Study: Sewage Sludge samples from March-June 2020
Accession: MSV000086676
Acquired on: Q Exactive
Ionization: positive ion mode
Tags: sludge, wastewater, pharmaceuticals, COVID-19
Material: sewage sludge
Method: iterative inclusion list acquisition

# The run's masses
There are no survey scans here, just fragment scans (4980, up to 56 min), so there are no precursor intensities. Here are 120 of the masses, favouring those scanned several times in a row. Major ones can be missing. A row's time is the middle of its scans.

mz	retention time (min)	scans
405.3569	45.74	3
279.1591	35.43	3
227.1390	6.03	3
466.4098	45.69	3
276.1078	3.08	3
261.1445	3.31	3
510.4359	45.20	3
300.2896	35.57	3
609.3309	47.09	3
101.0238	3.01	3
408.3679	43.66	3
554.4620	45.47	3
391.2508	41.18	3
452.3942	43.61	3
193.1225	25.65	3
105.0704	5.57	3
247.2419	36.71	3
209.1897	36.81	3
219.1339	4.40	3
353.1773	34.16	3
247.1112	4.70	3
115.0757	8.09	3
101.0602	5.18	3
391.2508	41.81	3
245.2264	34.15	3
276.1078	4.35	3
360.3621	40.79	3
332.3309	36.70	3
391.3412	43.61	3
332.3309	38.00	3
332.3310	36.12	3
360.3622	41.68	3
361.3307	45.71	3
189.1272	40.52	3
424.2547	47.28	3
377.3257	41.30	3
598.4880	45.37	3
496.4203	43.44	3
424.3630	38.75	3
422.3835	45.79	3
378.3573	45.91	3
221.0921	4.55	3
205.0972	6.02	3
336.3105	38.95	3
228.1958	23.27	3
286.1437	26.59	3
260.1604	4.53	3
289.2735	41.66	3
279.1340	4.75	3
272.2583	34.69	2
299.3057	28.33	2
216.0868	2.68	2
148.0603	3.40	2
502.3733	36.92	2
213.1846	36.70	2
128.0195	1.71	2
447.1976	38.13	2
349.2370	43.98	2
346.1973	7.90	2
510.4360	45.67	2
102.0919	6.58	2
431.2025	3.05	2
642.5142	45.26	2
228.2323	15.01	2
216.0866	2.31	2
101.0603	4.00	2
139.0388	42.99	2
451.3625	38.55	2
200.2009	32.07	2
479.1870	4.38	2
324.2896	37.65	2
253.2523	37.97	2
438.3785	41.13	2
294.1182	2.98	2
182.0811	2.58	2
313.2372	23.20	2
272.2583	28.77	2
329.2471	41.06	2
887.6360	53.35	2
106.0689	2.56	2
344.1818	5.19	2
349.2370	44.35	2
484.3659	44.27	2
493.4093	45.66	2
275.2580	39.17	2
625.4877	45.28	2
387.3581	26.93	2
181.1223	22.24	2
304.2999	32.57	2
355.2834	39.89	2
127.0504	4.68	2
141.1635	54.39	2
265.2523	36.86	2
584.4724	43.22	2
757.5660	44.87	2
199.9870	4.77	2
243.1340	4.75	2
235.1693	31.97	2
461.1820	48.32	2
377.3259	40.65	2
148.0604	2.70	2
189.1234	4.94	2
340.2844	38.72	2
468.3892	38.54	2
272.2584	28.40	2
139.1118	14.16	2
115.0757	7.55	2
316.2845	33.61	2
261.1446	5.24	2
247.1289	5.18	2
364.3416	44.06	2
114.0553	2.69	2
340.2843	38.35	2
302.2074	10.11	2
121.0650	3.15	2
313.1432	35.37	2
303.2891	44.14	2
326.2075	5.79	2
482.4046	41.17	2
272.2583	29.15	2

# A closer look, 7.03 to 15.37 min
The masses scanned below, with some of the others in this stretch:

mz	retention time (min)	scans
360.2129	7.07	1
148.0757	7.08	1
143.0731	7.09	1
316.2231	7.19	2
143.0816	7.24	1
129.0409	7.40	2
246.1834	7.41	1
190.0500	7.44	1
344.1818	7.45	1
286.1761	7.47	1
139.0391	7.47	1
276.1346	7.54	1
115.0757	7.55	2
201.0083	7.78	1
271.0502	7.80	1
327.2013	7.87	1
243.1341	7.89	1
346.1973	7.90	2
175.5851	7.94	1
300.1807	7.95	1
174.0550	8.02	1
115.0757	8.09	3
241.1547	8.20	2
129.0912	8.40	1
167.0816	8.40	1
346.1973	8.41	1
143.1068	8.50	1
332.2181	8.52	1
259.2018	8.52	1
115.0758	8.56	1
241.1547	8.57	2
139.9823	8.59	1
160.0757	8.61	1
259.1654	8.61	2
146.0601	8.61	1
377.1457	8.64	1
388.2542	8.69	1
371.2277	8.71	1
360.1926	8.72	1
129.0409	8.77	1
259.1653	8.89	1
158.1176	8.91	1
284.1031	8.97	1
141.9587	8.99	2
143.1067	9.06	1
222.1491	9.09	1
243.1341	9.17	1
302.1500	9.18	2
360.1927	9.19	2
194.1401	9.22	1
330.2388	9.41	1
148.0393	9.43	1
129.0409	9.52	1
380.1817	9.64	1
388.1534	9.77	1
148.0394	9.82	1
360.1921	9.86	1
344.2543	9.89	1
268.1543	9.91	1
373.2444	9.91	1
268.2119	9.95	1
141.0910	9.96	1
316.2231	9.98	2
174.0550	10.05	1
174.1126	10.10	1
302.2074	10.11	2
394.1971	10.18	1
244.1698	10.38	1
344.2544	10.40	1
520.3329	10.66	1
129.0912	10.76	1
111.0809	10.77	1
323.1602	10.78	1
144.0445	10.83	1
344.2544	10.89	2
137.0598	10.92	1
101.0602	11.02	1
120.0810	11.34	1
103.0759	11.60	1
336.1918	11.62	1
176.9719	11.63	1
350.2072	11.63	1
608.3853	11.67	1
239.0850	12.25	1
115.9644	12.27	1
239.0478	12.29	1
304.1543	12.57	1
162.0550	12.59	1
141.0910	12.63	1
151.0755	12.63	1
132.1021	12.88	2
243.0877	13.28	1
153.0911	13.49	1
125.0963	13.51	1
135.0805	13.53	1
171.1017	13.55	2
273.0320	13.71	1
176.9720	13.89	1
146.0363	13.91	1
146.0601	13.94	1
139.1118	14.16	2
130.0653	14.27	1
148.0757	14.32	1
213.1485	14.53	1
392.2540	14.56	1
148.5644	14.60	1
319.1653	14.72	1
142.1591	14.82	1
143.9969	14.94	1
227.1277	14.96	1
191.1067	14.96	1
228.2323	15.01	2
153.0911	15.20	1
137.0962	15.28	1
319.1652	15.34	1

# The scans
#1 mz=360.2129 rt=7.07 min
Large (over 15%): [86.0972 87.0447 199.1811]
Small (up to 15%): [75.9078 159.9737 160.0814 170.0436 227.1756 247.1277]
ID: Ion C16H30N3O6+, likely [M+H]+ of C16H29N3O6; structure open. (p = 0.95).
Possible structures for C16H29N3O6 [M+H]+ (probability):
- Ile-Ile-Asp, CCC(C)C(N)C(=O)NC(C(=O)NC(CC(=O)O)C(=O)O)C(C)CC: 11%
- Ile-Leu-Asp, CCC(C)C(N)C(=O)NC(CC(C)C)C(=O)NC(CC(=O)O)C(=O)O: 9%
- Leu-Ile-Asp, CCC(C)C(NC(=O)C(N)CC(C)C)C(=O)NC(CC(=O)O)C(=O)O: 8%
- Leu-Leu-Asp, CC(C)CC(N)C(=O)NC(CC(C)C)C(=O)NC(CC(=O)O)C(=O)O: 6%
- none of these: 66%
Assigned peaks:
- 86.0972 C5H12N+
- 87.0447 C4H7O2+
- 199.1811 C11H23N2O+ (loss of C5H7NO5)
- 227.1756 C12H23N2O2+ (loss of C4H7NO4)

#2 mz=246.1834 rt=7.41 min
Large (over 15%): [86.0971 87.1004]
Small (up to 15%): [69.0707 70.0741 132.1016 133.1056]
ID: Low-mass fragments fit 86.0971 C5H12N+, 69.0707 C5H9+.

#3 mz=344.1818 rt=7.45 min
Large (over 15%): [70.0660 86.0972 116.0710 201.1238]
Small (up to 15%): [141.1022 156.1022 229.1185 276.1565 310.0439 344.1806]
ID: Tentatively Asp-Ile-Pro, CCC(C)C(NC(=O)C(N)CC(=O)O)C(=O)N1CCCC1C(=O)O or a related isomer (C15H25N3O6, [M+H]+). (p = 0.58). Class: Carboxylic acids and derivatives.
Assigned peaks:
- 70.0660 C4H8N+
- 86.0972 C5H12N+
- 116.0710 C5H10NO2+
- 141.1022 C7H13N2O+
- 156.1022 C8H14NO2+ (loss of C7H12N2O4)
- 201.1238 C9H17N2O3+ (loss of C6H9NO3)
- 229.1185 C10H17N2O4+ (loss of C5H9NO2)
- 276.1565 C11H22N3O5+ (loss of C4H4O)
- 344.1806 C15H26N3O6+ precursor

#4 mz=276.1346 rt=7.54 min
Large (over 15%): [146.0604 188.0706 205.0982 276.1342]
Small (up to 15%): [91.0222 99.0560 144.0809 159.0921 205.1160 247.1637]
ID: [M+H]+ of C14H17N3O3; probably Alanyl-tryptophan, CC(N)C(=O)NC(Cc1c[nH]c2ccccc12)C(=O)O or a near isomer. (p = 0.71). Class: Carboxylic acids and derivatives.
Assigned peaks:
- 99.0560 C4H7N2O+ (loss of C10H11NO2)
- 144.0809 C10H10N+ (loss of C4H8N2O3)
- 146.0604 C9H8NO+ (loss of C5H10N2O2)
- 159.0921 C10H11N2+ (loss of C4H7NO3)
- 188.0706 C11H10NO2+ (loss of C3H8N2O)
- 205.0982 C11H13N2O2+ (loss of C3H5NO)
- 276.1342 C14H18N3O3+ precursor

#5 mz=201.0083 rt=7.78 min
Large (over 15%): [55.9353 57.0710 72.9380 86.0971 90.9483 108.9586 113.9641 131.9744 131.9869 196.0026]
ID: Likely inorganic or metal-containing ion. (p = 0.80)

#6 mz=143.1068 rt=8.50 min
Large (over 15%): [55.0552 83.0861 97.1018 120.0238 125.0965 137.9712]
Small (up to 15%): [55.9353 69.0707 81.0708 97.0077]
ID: [M+H]+ of C8H14O2; best candidate, uncertain: gamma-Octanolactone, CCCCC1CCC(=O)O1. (p = 0.51).
Possible structures for C8H14O2 [M+H]+ (probability):
- gamma-Octanolactone, CCCCC1CCC(=O)O1: 51%
- CCCC1CCCC(=O)O1: 17%
- none of these: 32%
Assigned peaks:
- 55.0552 C4H7+ (loss of C4H8O2)
- 69.0707 C5H9+ (loss of C3H6O2)
- 81.0708 C6H9+ (loss of C2H6O2)
- 83.0861 C6H11+ (loss of C2H4O2)
- 97.1018 C7H13+ (loss of CH2O2)
- 125.0965 C8H13O+ (loss of H2O)

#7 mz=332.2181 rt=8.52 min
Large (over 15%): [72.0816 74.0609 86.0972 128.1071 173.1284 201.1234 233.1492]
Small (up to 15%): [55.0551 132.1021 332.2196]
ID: Ion C15H30N3O5+, likely [M+H]+ of C15H29N3O5; structure open. (p = 0.99). Class: Polypeptides.
Possible structures for C15H29N3O5 [M+H]+ (probability):
- Val-Thr-Leu, CC(C)CC(NC(=O)C(NC(=O)C(N)C(C)C)C(C)O)C(=O)O: 16%
- Val-Thr-Ile, CCC(C)C(NC(=O)C(NC(=O)C(N)C(C)C)C(C)O)C(=O)O: 6%
- none of these: 78%
Assigned peaks:
- 55.0551 C4H7+
- 72.0816 C4H10N+
- 74.0609 C3H8NO+
- 86.0972 C5H12N+
- 128.1071 C7H14NO+
- 132.1021 C6H14NO2+
- 173.1284 C8H17N2O2+ (loss of C7H13NO3)
- 201.1234 C9H17N2O3+ (loss of C6H13NO2)
- 332.2196 C15H30N3O5+ precursor

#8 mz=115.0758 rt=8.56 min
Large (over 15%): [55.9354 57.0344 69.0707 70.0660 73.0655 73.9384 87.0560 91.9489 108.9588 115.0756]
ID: Neutral losses: C2H2O to 73.0655, CH2O2 to 69.0707. Low-mass fragments fit 87.0560 C3H7N2O+, 73.0655 C4H9O+.

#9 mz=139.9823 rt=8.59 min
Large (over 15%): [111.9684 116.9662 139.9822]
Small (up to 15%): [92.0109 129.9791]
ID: Likely inorganic or metal-containing ion. (p = 0.65)

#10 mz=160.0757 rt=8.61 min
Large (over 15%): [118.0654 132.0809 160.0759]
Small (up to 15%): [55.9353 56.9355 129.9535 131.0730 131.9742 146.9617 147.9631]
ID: Ion C10H10NO+, likely [M+H]+ of C10H9NO; structure open. (p = 0.88). Class: Indoles and derivatives.
Possible structures for C10H9NO [M+H]+ (probability):
- Indole-3-acetaldehyde, O=CCc1c[nH]c2ccccc12: 13%
- none of these: 87%
Assigned peaks:
- 118.0654 C8H8N+ (loss of C2H2O)
- 132.0809 C9H10N+ (loss of CO)
- 160.0759 C10H10NO+ precursor

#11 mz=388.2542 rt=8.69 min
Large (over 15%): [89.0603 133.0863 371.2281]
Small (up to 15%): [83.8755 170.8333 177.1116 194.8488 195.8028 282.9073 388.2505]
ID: Likely Octaethylene glycol, OCCOCCOCCOCCOCCOCCOCCOCCO (C16H34O9, [M+NH4]+). (p = 0.90). Class: Organooxygen compounds.
Possible structures for C16H34O9 [M+NH4]+ (probability):
- Octaethylene glycol, OCCOCCOCCOCCOCCOCCOCCOCCO: 90%
- none of these: 10%
Assigned peaks:
- 89.0603 C4H9O2+ (*CCOCCO)
- 133.0863 C6H13O3+ (*CCOCCOCCO)
- 371.2281 C16H35O9+ (loss of NH3)

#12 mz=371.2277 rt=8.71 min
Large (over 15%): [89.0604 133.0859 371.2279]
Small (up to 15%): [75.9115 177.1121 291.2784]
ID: Elutes with scan 11, and together they fit one molecule, C16H34O9, as [M+NH4]+ there and [M+H]+ here. Best structure, with high confidence: Octaethylene glycol, OCCOCCOCCOCCOCCOCCOCCOCCO (C16H34O9, [M+H]+). (p = 0.92). Class: Organooxygen compounds.
Possible structures for C16H34O9 [M+H]+ (probability):
- Octaethylene glycol, OCCOCCOCCOCCOCCOCCOCCOCCO: 92%
- none of these: 8%
Assigned peaks:
- 89.0604 C4H9O2+ (*CCOCCO)
- 133.0859 C6H13O3+ (*CCOCCOCCO)
- 177.1121 C8H17O4+ (*CCOCCOCCOCCO)
- 371.2279 C16H35O9+ precursor

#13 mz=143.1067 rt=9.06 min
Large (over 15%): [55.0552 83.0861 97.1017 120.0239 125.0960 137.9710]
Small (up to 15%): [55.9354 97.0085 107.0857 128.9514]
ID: [M+H]+ of C8H14O2; best candidate, uncertain: gamma-Octanolactone, CCCCC1CCC(=O)O1. (p = 0.50).
Possible structures for C8H14O2 [M+H]+ (probability):
- gamma-Octanolactone, CCCCC1CCC(=O)O1: 50%
- CCCC1CCCC(=O)O1: 17%
- none of these: 33%
Assigned peaks:
- 55.0552 C4H7+ (loss of C4H8O2)
- 83.0861 C6H11+ (loss of C2H4O2)
- 97.1017 C7H13+ (loss of CH2O2)
- 107.0857 C8H11+ (loss of 2 H2O)
- 125.0960 C8H13O+ (loss of H2O)

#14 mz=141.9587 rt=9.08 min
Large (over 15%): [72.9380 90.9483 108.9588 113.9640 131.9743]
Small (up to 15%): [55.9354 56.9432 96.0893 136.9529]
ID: Likely inorganic or metal-containing ion. (p = 0.80)

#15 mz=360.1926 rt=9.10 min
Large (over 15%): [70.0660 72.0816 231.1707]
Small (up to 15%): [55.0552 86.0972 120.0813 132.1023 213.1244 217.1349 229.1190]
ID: Ion C19H26N3O4+, likely [M+H]+ of C19H25N3O4; structure open. (p = 0.76).
Possible structures for C19H25N3O4 [M+H]+ (probability):
- Pro-Phe-Pro, O=C(NC(Cc1ccccc1)C(=O)N1CCCC1C(=O)O)C1CCCN1: 27%
- Phe-Pro-Pro, NC(Cc1ccccc1)C(=O)N1CCCC1C(=O)N1CCCC1C(=O)O: 12%
- none of these: 61%
Assigned peaks:
- 55.0552 C4H7+
- 70.0660 C4H8N+
- 72.0816 C4H10N+
- 86.0972 C5H12N+
- 120.0813 C8H10N+
- 213.1244 C10H17N2O3+ (loss of C9H9NO)
- 229.1190 C10H17N2O4+ (loss of C9H9N)

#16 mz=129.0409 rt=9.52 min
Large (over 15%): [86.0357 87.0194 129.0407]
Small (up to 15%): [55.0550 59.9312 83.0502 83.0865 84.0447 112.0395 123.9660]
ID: Tentatively Terbuthylazine-TP MT24 (LM1), Nc1nc(O)nc(O)n1 or a related isomer (C3H4N4O2, [M+H]+).

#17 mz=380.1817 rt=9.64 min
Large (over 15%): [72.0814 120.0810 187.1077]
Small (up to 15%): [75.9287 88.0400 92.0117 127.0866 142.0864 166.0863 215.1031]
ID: Tentatively Asp-Val-Phe, CC(C)C(NC(=O)C(N)CC(=O)O)C(=O)NC(Cc1ccccc1)C(=O)O or a related isomer (C18H25N3O6, [M+H]+). (p = 0.66). Class: Polypeptides.
Assigned peaks:
- 72.0814 C4H10N+
- 88.0400 C3H6NO2+
- 120.0810 C8H10N+
- 127.0866 C6H11N2O+
- 142.0864 C7H12NO2+
- 166.0863 C9H12NO2+
- 187.1077 C8H15N2O3+ (loss of C10H11NO3)
- 215.1031 C9H15N2O4+ (loss of C9H11NO2)

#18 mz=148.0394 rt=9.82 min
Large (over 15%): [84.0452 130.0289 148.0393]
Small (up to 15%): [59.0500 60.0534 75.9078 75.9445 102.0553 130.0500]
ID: Ion C8H6NO2+, likely [M+H]+ of C8H5NO2; structure open.

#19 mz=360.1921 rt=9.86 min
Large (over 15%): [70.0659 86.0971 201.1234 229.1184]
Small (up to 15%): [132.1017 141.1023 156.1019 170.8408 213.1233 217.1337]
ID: Low-mass fragments fit 141.1023 C7H13N2O+, 86.0971 C5H12N+, 70.0659 C4H8N+.

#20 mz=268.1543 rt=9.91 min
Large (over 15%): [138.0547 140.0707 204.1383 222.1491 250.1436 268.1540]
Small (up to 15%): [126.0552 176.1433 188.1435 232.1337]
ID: Ion C14H22NO4+, likely [M+H]+ of C14H21NO4; structure open. (p = 0.81).
Possible structures for C14H21NO4 [M+H]+ (probability):
- CCCCCC1C(C(=O)O)=C(C)NC(C)=C1C(=O)O: 11%
- Fuzanin F, CC1=CC(O)CN2C(=O)OC(C=CCCC(C)O)C12: 8%
- none of these: 81%
Assigned peaks:
- 126.0552 C6H8NO2+ (loss of C8H14O2)
- 138.0547 C7H8NO2+ (loss of C7H14O2)
- 140.0707 C7H10NO2+ (loss of C7H12O2)
- 176.1433 C12H18N+ (loss of C2H4O4)
- 188.1435 C13H18N+ (loss of CH4O4)
- 204.1383 C13H18NO+ (loss of CH2O2 + H2O)
- 222.1491 C13H20NO2+ (loss of CH2O2)
- 232.1337 C14H18NO2+ (loss of 2 H2O)
- 268.1540 C14H22NO4+ precursor

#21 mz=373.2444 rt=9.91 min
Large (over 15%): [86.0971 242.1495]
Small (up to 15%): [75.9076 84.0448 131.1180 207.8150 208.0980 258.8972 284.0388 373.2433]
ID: Best ion formula, uncertain: C17H33N4O5+. This ion alone may not settle the call. (p = 0.60).
Assigned peaks:
- 84.0448 C4H6NO+
- 86.0971 C5H12N+
- 131.1180 C6H15N2O+
- 373.2433 C17H33N4O5+ precursor

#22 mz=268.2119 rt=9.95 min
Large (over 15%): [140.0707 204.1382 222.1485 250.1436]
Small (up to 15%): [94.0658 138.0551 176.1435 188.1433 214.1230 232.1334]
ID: Low-mass fragments fit 94.0658 C6H8N+.

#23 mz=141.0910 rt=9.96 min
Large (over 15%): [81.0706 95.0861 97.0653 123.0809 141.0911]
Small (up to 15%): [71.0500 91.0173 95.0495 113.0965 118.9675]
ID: The ion is C8H13O2+. This scan alone may not settle the call. (p = 0.98).
Possible structures (probability):
- 5-Oxooctanoic acid, CCCC(=O)CCCC(=O)O as [M+H-H2O]+: 8%
- 4-methyl-5-propyl-3H-furan-2-one, CCCC1=C(C)CC(=O)O1 as [M+H]+: 4%
- 2,2,4,4-Tetramethylcyclobutanedione, CC1(C)C(=O)C(C)(C)C1=O as [M+H]+: 4%
- none of these: 84%
Assigned peaks:
- 71.0500 C4H7O+ (loss of C4H6O)
- 81.0706 C6H9+ (loss of C2H4O2)
- 95.0495 C6H7O+ (loss of C2H6O)
- 95.0861 C7H11+ (loss of CH2O2)
- 97.0653 C6H9O+ (loss of C2H4O)
- 113.0965 C7H13O+ (loss of CO)
- 123.0809 C8H11O+ (loss of H2O)
- 141.0911 C8H13O2+ precursor

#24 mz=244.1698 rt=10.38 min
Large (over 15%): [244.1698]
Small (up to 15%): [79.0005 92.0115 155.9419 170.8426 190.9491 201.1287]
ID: Best ion formula, uncertain: C16H22NO+.

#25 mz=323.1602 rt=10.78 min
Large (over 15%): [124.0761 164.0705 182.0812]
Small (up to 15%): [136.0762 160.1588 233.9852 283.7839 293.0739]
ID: Best ion formula, uncertain: C16H23N2O5+. (p = 0.51).
Assigned peaks:
- 124.0761 C7H10NO+ (loss of C9H13NO4)
- 136.0762 C8H10NO+ (loss of C8H13NO4)
- 164.0705 C9H10NO2+ (loss of C7H13NO3)
- 182.0812 C9H12NO3+ (loss of C7H11NO2)

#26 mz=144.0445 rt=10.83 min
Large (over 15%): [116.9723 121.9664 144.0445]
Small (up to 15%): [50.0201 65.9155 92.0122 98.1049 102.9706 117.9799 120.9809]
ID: Likely inorganic or metal-containing ion. (p = 0.80)

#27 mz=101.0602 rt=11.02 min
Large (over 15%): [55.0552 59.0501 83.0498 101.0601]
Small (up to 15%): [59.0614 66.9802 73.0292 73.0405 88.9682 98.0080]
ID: Neutral losses: H2O to 83.0498, C2H2O to 59.0501, CH2O2 to 55.0552. Low-mass fragments fit 83.0498 C5H7O+.

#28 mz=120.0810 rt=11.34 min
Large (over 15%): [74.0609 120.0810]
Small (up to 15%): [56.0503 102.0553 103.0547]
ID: The ion is C8H10N+. Possibly formed in the source.

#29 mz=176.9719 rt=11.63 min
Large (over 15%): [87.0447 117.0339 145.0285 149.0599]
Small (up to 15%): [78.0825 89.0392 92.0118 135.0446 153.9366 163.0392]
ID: No confident match or formula.

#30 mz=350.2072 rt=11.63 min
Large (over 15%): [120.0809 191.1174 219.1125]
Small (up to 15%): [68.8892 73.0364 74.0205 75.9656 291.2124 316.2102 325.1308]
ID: Ion C18H28N3O4+, likely [M+H]+ of C18H27N3O4; structure open. This scan alone may not settle the call. (p = 0.93).
Possible structures for C18H27N3O4 [M+H]+ (probability):
- Ala-Phe-Leu, CC(C)CC(NC(=O)C(Cc1ccccc1)NC(=O)C(C)N)C(=O)O: 14%
- Ala-Phe-Ile, CCC(C)C(NC(=O)C(Cc1ccccc1)NC(=O)C(C)N)C(=O)O: 11%
- none of these: 75%
Assigned peaks:
- 120.0809 C8H10N+

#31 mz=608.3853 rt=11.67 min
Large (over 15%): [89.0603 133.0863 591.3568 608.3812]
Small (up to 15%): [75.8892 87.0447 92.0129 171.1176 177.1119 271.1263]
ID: Likely HO-PEG13-OH, OCCOCCOCCOCCOCCOCCOCCOCCOCCOCCOCCOCCOCCO (C26H54O14, [M+NH4]+). (p = 0.76). Class: Organooxygen compounds.
Possible structures for C26H54O14 [M+NH4]+ (probability):
- HO-PEG13-OH, OCCOCCOCCOCCOCCOCCOCCOCCOCCOCCOCCOCCOCCO: 76%
- none of these: 24%
Assigned peaks:
- 87.0447 C4H7O2+
- 89.0603 C4H9O2+ (*CCOCCO)
- 133.0863 C6H13O3+ (*CCOCCOCCO)
- 171.1176 C13H15+
- 177.1119 C8H17O4+ (*CCOCCOCCOCCO)
- 608.3812 C26H58NO14+ precursor

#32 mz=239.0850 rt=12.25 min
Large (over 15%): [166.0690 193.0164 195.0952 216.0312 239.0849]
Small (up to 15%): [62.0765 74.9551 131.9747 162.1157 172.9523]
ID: Best ion formula, uncertain: C11H15N2O2S+. This spectrum alone may not be enough to confirm it.

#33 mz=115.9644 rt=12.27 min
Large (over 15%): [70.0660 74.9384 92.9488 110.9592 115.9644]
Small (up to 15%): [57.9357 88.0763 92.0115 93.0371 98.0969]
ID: Likely inorganic or metal-containing ion. (p = 0.80)

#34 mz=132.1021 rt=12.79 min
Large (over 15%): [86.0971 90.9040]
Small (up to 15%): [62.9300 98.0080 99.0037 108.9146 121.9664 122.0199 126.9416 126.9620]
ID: Tentatively Leucine, CC(C)CC(N)C(=O)O or a related isomer (C6H13NO2, [M+H]+). (p = 0.56). Class: Carboxylic acids and derivatives.
Assigned peaks:
- 86.0971 C5H12N+ (loss of CH2O2)

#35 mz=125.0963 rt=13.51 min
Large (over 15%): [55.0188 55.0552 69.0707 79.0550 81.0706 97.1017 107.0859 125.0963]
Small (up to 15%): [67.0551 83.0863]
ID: Ion C8H13O+, likely [M+H]+ of C8H12O; structure open. (p = 0.78).
Assigned peaks:
- 55.0188 C3H3O+ (loss of C5H10)
- 55.0552 C4H7+ (loss of C4H6O)
- 67.0551 C5H7+ (loss of C3H6O)
- 69.0707 C5H9+ (loss of C3H4O)
- 79.0550 C6H7+ (loss of C2H6O)
- 81.0706 C6H9+ (loss of C2H4O)
- 83.0863 C6H11+ (loss of C2H2O)
- 97.1017 C7H13+ (loss of CO)
- 107.0859 C8H11+ (loss of H2O)
- 125.0963 C8H13O+ precursor

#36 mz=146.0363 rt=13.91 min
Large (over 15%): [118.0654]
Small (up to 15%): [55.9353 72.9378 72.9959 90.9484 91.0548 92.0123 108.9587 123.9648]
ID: Low-mass fragments fit 91.0548 C7H7+.

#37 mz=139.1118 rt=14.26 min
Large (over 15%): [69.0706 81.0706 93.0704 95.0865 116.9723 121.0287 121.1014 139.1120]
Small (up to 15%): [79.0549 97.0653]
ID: The ion is C9H15O+. (p = 1.00).
Possible structures for C9H14O [M+H]+ (probability):
- Trans,cis-2,6-Nonadienal, CCC=CCCC=CC=O: 10%
- none of these: 90%
Assigned peaks:
- 69.0706 C5H9+ (loss of C4H6O)
- 79.0549 C6H7+ (loss of C3H8O)
- 81.0706 C6H9+ (loss of C3H6O)
- 93.0704 C7H9+ (loss of C2H6O)
- 95.0865 C7H11+ (loss of C2H4O)
- 97.0653 C6H9O+ (loss of C3H6)
- 121.1014 C9H13+ (loss of H2O)
- 139.1120 C9H15O+ precursor

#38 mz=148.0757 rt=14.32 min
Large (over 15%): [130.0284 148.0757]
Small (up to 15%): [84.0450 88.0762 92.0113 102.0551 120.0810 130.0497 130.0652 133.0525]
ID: Ion C9H10NO+, likely [M+H]+ of C9H9NO; structure open.

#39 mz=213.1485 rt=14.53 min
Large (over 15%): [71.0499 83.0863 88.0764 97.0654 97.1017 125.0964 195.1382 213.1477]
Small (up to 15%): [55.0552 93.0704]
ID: Neutral losses: H2O to 195.1382. Low-mass fragments fit 125.0964 C8H13O+, 97.1017 C7H13+, 97.0654 C6H9O+, 93.0704 C7H9+, 83.0863 C6H11+.

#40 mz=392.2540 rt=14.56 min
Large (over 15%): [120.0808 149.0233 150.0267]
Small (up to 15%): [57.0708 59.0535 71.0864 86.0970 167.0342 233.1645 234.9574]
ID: Best ion formula, uncertain: C21H34N3O4+. This spectrum alone may not be enough to confirm it. (p = 0.60).
Possible structures for C21H33N3O4 [M+H]+ (probability):
- CC(C)(C)C(=O)Nc1cc(NC(=O)C(C)(C)C)c(O)c(NC(=O)C(C)(C)C)c1 (in silico): 11%
- none of these: 89%
Assigned peaks:
- 57.0708 C4H9+
- 71.0864 C5H11+
- 86.0970 C5H12N+
- 120.0808 C8H10N+
- 149.0233 C8H5O3+
- 167.0342 C8H7O4+

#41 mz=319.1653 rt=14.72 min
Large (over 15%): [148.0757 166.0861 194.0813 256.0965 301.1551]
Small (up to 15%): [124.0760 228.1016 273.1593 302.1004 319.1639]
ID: Ion C17H23N2O4+, likely [M+H]+ of C17H22N2O4; structure open. This scan alone may not settle the call. (p = 0.74).
Assigned peaks:
- 124.0760 C7H10NO+ (loss of C10H13NO3)
- 148.0757 C9H10NO+ (loss of C8H13NO3)
- 166.0861 C9H12NO2+ (loss of C8H11NO2)
- 194.0813 C10H12NO3+ (loss of C7H11NO)
- 301.1551 C17H21N2O3+ (loss of H2O)
- 319.1639 C17H23N2O4+ precursor

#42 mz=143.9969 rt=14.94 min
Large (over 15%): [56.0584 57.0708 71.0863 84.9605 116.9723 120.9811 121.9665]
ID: Likely inorganic or metal-containing ion. (p = 0.65)

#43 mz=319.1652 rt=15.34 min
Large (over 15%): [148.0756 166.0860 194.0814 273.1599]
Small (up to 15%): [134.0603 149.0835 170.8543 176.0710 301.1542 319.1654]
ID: Ion C17H23N2O4+, likely [M+H]+ of C17H22N2O4; structure open. (p = 0.85).
Assigned peaks:
- 134.0603 C8H8NO+ (loss of C9H15NO3)
- 148.0756 C9H10NO+ (loss of C8H13NO3)
- 149.0835 C9H11NO+•
- 166.0860 C9H12NO2+ (loss of C8H11NO2)
- 176.0710 C10H10NO2+ (loss of C7H13NO2)
- 194.0814 C10H12NO3+ (loss of C7H11NO)
- 273.1599 C16H21N2O2+ (loss of CH2O2)
- 319.1654 C17H23N2O4+ precursor

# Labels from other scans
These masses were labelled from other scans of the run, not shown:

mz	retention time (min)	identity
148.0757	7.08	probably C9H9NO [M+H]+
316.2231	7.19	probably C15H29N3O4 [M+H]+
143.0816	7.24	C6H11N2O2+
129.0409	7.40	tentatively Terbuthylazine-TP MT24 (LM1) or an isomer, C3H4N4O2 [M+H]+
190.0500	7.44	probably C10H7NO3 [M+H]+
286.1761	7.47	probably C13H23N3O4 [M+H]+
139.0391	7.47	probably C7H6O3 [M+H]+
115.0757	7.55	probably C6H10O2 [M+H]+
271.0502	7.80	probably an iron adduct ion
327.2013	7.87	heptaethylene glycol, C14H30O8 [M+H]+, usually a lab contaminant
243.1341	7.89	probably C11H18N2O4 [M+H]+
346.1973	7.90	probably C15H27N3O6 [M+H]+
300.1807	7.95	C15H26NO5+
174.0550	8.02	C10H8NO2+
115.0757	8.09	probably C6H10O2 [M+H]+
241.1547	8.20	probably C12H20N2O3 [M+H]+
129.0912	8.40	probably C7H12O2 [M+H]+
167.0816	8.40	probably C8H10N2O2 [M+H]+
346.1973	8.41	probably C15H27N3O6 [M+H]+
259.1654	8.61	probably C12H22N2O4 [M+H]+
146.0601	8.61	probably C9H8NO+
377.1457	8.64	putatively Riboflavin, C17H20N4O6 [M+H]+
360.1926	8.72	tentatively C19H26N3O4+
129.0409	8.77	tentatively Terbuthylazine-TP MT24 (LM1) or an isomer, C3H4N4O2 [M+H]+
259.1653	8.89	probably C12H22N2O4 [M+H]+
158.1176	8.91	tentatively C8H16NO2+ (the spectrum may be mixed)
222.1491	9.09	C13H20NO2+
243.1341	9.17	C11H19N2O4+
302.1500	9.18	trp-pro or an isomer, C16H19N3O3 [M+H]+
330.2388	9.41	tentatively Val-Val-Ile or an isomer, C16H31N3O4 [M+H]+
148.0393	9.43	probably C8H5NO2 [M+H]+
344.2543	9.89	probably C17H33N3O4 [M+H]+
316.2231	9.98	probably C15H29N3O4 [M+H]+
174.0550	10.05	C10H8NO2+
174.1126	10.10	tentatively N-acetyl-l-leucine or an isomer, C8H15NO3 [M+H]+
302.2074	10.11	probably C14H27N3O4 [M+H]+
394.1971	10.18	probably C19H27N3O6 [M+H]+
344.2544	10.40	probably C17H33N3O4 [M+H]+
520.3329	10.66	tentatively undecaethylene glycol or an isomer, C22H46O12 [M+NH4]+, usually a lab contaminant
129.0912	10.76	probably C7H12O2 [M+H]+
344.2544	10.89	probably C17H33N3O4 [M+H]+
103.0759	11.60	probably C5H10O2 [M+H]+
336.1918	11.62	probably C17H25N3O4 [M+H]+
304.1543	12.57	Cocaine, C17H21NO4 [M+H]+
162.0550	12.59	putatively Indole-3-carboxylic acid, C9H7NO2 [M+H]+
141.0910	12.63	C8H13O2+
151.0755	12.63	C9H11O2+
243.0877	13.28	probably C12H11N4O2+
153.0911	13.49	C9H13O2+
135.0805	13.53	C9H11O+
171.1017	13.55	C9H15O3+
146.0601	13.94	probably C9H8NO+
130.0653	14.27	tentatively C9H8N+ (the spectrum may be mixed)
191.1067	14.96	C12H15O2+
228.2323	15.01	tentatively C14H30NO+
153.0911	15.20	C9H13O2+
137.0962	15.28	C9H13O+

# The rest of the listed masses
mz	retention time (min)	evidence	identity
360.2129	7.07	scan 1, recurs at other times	probably C16H29N3O6 [M+H]+ (perhaps background, or a peak's tail)
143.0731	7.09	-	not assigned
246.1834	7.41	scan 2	not assigned
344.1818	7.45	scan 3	tentatively Asp-Ile-Pro or an isomer, C15H25N3O6 [M+H]+
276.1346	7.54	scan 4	likely Alanyl-tryptophan or an isomer, C14H17N3O3 [M+H]+
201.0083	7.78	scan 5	probably an inorganic or metal-containing ion
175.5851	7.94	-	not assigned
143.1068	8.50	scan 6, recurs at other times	tentatively gamma-Octanolactone, C8H14O2 [M+H]+ (perhaps background, or a peak's tail)
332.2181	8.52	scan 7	probably C15H29N3O5 [M+H]+
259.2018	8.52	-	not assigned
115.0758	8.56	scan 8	not assigned
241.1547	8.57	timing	probably [M+H-H2O]+ of the molecule that gives 259.1654 (C12H22N2O4)
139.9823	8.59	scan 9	probably an inorganic or metal-containing ion
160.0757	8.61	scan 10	probably C10H9NO [M+H]+
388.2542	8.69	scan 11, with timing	probably [M+NH4]+ of the molecule that gives 371.2277 (Octaethylene glycol), usually a lab contaminant
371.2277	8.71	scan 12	Octaethylene glycol, C16H34O9 [M+H]+, usually a lab contaminant
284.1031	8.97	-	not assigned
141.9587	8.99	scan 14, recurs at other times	probably an inorganic or metal-containing ion (perhaps background, or a peak's tail)
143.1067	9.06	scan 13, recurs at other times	tentatively gamma-Octanolactone, C8H14O2 [M+H]+ (perhaps background, or a peak's tail)
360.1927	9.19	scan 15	probably C19H25N3O4 [M+H]+
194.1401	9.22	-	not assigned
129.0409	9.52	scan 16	tentatively Terbuthylazine-TP MT24 (LM1) or an isomer, C3H4N4O2 [M+H]+
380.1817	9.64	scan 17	tentatively Asp-Val-Phe or an isomer, C18H25N3O6 [M+H]+
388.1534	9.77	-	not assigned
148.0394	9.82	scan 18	probably C8H5NO2 [M+H]+
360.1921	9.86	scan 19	not assigned
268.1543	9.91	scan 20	probably C14H21NO4 [M+H]+
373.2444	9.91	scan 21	tentatively C17H33N4O5+
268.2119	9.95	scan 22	not assigned
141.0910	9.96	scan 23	probably C8H13O2+
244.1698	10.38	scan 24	tentatively C16H22NO+
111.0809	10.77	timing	probably [M+H-H2O]+ of the molecule that gives 129.0912 (C7H12O2)
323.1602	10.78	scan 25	tentatively C16H23N2O5+
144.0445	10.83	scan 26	probably an inorganic or metal-containing ion
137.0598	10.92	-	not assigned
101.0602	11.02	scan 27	not assigned
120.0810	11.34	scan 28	probably C8H10N+
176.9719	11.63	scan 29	not assigned
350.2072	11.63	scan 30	probably C18H27N3O4 [M+H]+
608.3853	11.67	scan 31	likely HO-PEG13-OH, C26H54O14 [M+NH4]+, usually a lab contaminant
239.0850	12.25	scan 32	tentatively C11H15N2O2S+
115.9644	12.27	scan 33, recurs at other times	probably an inorganic or metal-containing ion (perhaps background, or a peak's tail)
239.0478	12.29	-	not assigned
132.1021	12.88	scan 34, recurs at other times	tentatively Leucine or an isomer, C6H13NO2 [M+H]+ (perhaps background, or a peak's tail)
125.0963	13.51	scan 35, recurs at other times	probably C8H12O [M+H]+ (perhaps background, or a peak's tail)
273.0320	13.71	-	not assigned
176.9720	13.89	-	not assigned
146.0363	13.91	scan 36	not assigned
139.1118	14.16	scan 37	C9H15O+
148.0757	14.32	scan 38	probably C9H9NO [M+H]+
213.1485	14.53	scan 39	not assigned
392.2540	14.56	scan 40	tentatively C21H34N3O4+
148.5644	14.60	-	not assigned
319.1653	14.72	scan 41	probably C17H22N2O4 [M+H]+
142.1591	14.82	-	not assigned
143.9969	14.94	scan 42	probably an inorganic or metal-containing ion
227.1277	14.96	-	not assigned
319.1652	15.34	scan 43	probably C17H22N2O4 [M+H]+

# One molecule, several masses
- At 8.61 min, 2 masses probably come from one molecule, C12H22N2O4: 259.1654 [M+H]+ and 241.1547 [M+H-H2O]+.
- At 8.71 min, 2 masses probably come from one molecule, Octaethylene glycol (C16H34O9), usually a lab contaminant: 371.2277 [M+H]+ and 388.2542 [M+NH4]+.
- At 10.76 min, 2 masses probably come from one molecule, C7H12O2: 129.0912 [M+H]+ and 111.0809 [M+H-H2O]+.